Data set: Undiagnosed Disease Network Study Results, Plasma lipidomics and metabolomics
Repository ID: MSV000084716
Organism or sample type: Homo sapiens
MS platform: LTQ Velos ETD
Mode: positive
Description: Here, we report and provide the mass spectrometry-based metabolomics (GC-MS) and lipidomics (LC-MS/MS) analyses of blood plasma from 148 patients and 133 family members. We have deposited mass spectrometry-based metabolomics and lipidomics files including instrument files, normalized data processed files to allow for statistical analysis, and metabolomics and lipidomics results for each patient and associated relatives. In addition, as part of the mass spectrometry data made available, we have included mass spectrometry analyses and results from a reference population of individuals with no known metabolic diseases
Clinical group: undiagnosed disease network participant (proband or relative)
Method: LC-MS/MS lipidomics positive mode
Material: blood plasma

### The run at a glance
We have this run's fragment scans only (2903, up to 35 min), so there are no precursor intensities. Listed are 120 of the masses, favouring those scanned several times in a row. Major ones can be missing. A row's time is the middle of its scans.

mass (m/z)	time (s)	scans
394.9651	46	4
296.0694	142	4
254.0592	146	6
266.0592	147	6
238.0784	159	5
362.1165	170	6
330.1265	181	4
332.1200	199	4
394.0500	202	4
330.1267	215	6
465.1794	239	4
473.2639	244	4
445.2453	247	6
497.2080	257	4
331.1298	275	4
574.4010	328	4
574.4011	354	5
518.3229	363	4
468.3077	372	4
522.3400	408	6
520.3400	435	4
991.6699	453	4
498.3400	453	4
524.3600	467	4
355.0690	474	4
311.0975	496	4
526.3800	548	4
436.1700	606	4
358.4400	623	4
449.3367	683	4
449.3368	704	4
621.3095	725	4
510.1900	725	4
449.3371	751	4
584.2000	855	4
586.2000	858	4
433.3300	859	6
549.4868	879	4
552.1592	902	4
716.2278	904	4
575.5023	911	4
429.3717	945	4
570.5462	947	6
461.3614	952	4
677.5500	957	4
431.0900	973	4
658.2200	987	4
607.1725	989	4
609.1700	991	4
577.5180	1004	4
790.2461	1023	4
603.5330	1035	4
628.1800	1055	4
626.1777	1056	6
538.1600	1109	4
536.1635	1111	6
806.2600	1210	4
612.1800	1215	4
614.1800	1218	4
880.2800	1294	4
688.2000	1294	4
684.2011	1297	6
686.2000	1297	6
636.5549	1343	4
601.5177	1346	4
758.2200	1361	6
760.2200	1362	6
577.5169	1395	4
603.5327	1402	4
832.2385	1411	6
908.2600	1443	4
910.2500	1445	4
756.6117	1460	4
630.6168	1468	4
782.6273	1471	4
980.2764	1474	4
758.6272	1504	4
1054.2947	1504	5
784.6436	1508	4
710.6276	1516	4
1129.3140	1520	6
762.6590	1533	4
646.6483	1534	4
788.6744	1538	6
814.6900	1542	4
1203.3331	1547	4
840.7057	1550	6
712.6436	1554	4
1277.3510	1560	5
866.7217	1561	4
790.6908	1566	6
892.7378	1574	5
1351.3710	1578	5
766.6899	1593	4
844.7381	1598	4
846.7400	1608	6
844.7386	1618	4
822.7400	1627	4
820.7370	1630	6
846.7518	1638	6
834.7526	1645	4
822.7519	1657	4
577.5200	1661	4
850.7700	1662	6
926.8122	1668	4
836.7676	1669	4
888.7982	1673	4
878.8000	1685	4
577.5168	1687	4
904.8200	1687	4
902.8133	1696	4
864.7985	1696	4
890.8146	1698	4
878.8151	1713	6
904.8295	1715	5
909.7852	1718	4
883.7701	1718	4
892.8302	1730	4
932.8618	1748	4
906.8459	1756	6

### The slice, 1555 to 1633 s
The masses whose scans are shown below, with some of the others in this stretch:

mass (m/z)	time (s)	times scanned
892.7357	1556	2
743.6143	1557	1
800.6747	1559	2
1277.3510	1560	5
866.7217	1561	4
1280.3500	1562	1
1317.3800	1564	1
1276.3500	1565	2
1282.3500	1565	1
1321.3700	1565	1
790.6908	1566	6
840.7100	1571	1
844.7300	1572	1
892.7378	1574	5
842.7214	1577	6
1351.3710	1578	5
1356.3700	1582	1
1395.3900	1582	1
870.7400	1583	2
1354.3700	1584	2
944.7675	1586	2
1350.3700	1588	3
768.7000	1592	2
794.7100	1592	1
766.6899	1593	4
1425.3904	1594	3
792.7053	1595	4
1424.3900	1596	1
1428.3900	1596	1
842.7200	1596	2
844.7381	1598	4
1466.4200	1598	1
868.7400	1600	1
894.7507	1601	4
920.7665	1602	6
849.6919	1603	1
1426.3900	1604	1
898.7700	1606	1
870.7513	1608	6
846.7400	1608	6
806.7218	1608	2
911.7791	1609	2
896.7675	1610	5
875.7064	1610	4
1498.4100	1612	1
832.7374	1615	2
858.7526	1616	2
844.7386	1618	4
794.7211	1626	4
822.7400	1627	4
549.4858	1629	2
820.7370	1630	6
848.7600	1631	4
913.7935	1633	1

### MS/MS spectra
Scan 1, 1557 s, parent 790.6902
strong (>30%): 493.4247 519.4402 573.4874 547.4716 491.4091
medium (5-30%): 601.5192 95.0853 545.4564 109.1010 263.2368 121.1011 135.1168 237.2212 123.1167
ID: Level 3: TG 46:3 | C49H88O6 | [M+NH4]+.
Annotated peaks:
- 95.0853 = C7H11+
- 109.1010 = C8H13+
- 121.1011 = C9H13+
- 123.1167 = C9H15+
- 135.1168 = C10H15+
- 237.2212 = C16H29O+
- 263.2368 = C18H31O+
- 491.4091 = C31H55O4+
- 493.4247 = C31H57O4+
- 519.4402 = C33H59O4+
- 545.4564 = C35H61O4+
- 547.4716 = C35H63O4+
- 573.4874 = C37H65O4+
- 601.5192 = C39H69O4+

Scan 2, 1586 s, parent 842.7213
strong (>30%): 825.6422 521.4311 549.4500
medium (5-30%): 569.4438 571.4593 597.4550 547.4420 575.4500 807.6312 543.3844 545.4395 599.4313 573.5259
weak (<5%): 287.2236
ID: Tentative composition C53H96NO6+. Some main peaks are unassigned, so the spectrum may be mixed.

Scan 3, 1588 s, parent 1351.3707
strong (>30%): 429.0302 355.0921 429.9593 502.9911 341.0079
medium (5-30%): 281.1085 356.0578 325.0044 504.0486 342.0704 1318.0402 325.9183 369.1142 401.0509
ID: Likely siloxane background ion. A better scan would help confirm this. (p = 0.93)

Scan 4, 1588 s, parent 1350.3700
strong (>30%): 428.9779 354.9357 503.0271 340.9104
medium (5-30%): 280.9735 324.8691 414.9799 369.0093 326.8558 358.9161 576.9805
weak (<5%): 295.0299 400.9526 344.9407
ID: Likely siloxane background ion. A better scan would help confirm this. (p = 0.93)

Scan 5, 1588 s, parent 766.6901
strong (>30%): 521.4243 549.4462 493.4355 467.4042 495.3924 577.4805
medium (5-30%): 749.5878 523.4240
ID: Tentative composition C47H92NO6+. A better scan would help confirm this. Some main peaks are unassigned, so the spectrum may be mixed.

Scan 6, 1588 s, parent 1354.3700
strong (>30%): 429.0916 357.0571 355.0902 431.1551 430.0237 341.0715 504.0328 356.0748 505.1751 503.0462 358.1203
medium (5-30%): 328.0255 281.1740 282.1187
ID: Likely siloxane background ion. A better scan would help confirm this. (p = 0.93)

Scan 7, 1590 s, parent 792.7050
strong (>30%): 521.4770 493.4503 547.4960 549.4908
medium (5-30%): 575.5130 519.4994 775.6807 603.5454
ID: Ion formula C49H94NO6+; adduct and structure open. A better scan would help confirm this. (p = 0.91).
Annotated peaks:
- 547.4960 = C35H65NO3+•
- 775.6807 = C49H91O6+ (NH3 lost)

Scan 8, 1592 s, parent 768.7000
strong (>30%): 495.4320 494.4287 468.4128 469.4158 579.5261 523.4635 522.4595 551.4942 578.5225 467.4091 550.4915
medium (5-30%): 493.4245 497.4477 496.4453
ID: Tentative composition C47H92NO6+. The selected precursor is its M+2 isotope peak.

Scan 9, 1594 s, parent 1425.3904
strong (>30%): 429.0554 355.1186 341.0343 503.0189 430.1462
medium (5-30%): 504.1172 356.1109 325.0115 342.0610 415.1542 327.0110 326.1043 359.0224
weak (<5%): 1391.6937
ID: Likely siloxane background ion. A better scan would help confirm this. (p = 0.93)

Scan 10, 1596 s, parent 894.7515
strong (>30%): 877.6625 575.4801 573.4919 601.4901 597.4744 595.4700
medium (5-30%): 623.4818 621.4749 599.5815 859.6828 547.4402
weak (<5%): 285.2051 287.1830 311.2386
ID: Tentative composition C57H100NO6+. (p = 0.86). Class: Glycerolipids.
Annotated peaks:
- 573.4919 = C40H63NO+•
- 575.4801 = C40H63O2+
- 595.4700 = C39H63O4+
- 597.4744 = C38H63NO4+•
- 621.4749 = C40H63NO4+•

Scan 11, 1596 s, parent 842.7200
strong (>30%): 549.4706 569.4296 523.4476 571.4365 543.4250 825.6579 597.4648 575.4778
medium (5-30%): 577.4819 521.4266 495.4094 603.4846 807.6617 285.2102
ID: Tentative composition C53H96NO6+.

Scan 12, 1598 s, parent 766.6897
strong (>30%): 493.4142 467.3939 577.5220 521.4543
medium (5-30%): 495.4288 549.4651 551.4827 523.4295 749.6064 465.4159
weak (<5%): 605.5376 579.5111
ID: Ion formula C47H92NO6+; adduct and structure open.

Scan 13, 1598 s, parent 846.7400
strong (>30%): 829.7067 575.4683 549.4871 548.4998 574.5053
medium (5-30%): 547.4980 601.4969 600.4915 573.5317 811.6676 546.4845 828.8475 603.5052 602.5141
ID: Tentative composition C53H98NO6+. The selected precursor is its M+2 isotope peak.

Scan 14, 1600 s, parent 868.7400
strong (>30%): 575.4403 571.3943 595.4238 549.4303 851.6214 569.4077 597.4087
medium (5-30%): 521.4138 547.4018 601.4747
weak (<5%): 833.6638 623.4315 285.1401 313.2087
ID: Tentative composition C55H98NO6+. A better scan would help confirm this. Some main peaks are unassigned, so the spectrum may be mixed.

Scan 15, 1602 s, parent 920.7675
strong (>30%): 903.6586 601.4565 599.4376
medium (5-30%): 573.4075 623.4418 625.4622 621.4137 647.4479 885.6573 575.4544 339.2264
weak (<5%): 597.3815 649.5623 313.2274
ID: Tentative composition C59H102NO6+. Some main peaks are unassigned, so the spectrum may be mixed.

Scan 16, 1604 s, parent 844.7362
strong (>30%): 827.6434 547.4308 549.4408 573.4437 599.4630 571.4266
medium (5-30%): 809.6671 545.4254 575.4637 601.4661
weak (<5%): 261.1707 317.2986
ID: Tentative composition C53H98NO6+. Some main peaks are unassigned, so the spectrum may be mixed.

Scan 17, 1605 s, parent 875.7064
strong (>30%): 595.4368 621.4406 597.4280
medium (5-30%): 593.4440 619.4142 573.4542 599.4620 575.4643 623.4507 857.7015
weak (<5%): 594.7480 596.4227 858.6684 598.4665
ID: Ion formula C55H96NaO6+; adduct and structure open. A better scan would help confirm this.

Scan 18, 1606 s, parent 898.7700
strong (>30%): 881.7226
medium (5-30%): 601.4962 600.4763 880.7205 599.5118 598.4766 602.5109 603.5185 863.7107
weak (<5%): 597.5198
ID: Tentative composition C57H102NO6+. The selected precursor is its M+2 isotope peak.

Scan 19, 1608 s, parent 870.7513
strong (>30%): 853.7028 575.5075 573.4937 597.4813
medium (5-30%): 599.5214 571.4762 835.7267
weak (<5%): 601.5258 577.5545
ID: Ion formula C55H100NO6+; adduct and structure open. Some main peaks are unassigned, so the spectrum may be mixed.

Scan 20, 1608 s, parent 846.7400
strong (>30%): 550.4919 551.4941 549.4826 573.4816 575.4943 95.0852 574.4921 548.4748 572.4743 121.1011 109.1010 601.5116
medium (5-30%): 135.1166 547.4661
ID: Tentative composition C53H98NO6+. The selected precursor is its M+2 isotope peak.

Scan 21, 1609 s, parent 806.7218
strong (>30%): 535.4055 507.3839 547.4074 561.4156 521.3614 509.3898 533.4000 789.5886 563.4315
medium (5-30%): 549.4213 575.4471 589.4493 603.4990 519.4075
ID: Ion formula C50H96NO6+; adduct and structure open. A better scan would help confirm this. Some main peaks are unassigned, so the spectrum may be mixed.

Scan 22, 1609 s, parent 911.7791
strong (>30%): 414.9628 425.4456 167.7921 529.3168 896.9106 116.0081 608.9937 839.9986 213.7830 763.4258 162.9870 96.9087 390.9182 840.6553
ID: Ion formula C57H103N2O6+; adduct and structure open. Another ion of the same compound would help confirm this.

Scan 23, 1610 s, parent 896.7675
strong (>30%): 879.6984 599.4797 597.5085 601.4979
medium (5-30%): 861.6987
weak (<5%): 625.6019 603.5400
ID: Tentative composition C57H102NO6+. Some main peaks are unassigned, so the spectrum may be mixed.

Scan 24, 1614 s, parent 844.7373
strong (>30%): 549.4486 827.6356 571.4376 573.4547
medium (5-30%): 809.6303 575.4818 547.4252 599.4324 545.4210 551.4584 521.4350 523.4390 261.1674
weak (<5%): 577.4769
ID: Ion formula C53H98NO6+; adduct and structure open. A better scan would help confirm this. Some main peaks are unassigned, so the spectrum may be mixed.

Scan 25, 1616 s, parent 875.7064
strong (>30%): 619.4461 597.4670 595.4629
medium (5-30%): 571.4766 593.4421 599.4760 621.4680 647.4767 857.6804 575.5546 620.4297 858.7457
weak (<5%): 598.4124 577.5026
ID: Ion formula C55H96NaO6+; adduct and structure open. A better scan would help confirm this. Some main peaks are unassigned, so the spectrum may be mixed.

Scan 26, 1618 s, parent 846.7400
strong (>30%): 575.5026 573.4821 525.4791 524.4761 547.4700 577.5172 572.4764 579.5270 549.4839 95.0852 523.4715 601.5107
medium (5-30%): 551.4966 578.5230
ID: Ion formula C53H98NO6+; adduct and structure open. The selected precursor is its M+2 isotope peak.

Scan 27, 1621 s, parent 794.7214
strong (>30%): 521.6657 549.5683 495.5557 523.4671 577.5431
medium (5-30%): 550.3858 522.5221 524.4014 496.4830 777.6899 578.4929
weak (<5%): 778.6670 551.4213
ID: Tentative composition C49H96NO6+.

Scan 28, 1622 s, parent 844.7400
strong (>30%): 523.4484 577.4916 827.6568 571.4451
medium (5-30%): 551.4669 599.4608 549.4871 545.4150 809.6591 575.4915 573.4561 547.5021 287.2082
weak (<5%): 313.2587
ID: Tentative composition C53H98NO6+. A better scan would help confirm this. Some main peaks are unassigned, so the spectrum may be mixed.

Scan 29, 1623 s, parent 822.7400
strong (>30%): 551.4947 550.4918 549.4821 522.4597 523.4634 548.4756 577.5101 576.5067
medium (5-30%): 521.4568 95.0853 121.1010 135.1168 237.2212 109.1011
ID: Tentative composition C51H98NO6+. The selected precursor is its M+2 isotope peak.

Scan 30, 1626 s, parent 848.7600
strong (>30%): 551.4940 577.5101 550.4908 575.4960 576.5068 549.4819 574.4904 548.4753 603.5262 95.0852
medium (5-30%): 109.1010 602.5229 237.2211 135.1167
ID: Ion formula C53H100NO6+; adduct and structure open. The selected precursor is its M+2 isotope peak.

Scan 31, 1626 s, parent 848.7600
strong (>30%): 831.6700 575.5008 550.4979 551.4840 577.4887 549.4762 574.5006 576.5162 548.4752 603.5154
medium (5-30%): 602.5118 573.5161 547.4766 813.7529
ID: Ion formula C53H100NO6+; adduct and structure open. The selected precursor is its M+2 isotope peak.

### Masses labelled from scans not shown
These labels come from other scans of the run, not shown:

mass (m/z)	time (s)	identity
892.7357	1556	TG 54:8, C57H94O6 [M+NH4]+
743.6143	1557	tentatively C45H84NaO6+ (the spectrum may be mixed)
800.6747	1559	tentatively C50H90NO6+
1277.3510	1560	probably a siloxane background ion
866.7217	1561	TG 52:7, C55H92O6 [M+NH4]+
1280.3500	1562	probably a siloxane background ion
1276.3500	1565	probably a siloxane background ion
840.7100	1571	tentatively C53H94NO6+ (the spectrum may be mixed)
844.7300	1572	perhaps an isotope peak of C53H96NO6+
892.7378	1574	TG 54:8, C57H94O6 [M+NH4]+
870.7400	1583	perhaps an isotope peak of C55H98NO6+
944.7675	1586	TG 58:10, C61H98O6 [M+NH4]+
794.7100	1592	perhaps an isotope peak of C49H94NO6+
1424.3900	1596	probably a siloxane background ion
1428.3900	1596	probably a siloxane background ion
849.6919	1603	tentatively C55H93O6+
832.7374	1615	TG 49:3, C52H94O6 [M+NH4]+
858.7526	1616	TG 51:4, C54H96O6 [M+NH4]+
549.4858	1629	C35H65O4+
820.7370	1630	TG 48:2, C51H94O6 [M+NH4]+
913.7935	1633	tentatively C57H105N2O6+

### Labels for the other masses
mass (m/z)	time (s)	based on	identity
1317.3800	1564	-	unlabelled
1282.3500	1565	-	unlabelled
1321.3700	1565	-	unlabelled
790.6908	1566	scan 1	TG 46:3, C49H88O6 [M+NH4]+
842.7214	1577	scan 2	tentatively C53H96NO6+ (the spectrum may be mixed)
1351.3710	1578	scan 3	probably a siloxane background ion
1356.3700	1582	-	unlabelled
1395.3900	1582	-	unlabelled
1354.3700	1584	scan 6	probably a siloxane background ion
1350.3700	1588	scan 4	probably a siloxane background ion
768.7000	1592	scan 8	perhaps an isotope peak of C47H92NO6+
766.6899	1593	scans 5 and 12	tentatively C47H92NO6+ (the spectrum may be mixed)
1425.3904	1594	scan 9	probably a siloxane background ion
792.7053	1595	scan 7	probably C49H94NO6+
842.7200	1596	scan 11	tentatively C53H96NO6+
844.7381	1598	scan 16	tentatively C53H98NO6+ (the spectrum may be mixed)
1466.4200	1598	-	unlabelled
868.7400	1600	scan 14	tentatively C55H98NO6+ (the spectrum may be mixed)
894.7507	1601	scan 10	tentatively C57H100NO6+
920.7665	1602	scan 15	tentatively C59H102NO6+ (the spectrum may be mixed)
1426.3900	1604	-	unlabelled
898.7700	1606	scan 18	perhaps an isotope peak of C57H102NO6+
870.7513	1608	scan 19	probably C55H100NO6+ (the spectrum may be mixed)
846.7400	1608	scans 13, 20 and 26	perhaps an isotope peak of C53H98NO6+
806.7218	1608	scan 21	probably C50H96NO6+ (the spectrum may be mixed)
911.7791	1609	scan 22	probably C57H103N2O6+
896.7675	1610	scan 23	tentatively C57H102NO6+ (the spectrum may be mixed)
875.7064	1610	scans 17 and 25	probably C55H96NaO6+
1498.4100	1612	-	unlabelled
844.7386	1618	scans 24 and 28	probably C53H98NO6+ (the spectrum may be mixed)
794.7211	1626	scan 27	tentatively C49H96NO6+
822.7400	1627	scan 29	perhaps an isotope peak of C51H98NO6+
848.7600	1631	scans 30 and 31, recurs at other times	perhaps an isotope peak of C53H100NO6+ (perhaps background, or a peak's tail)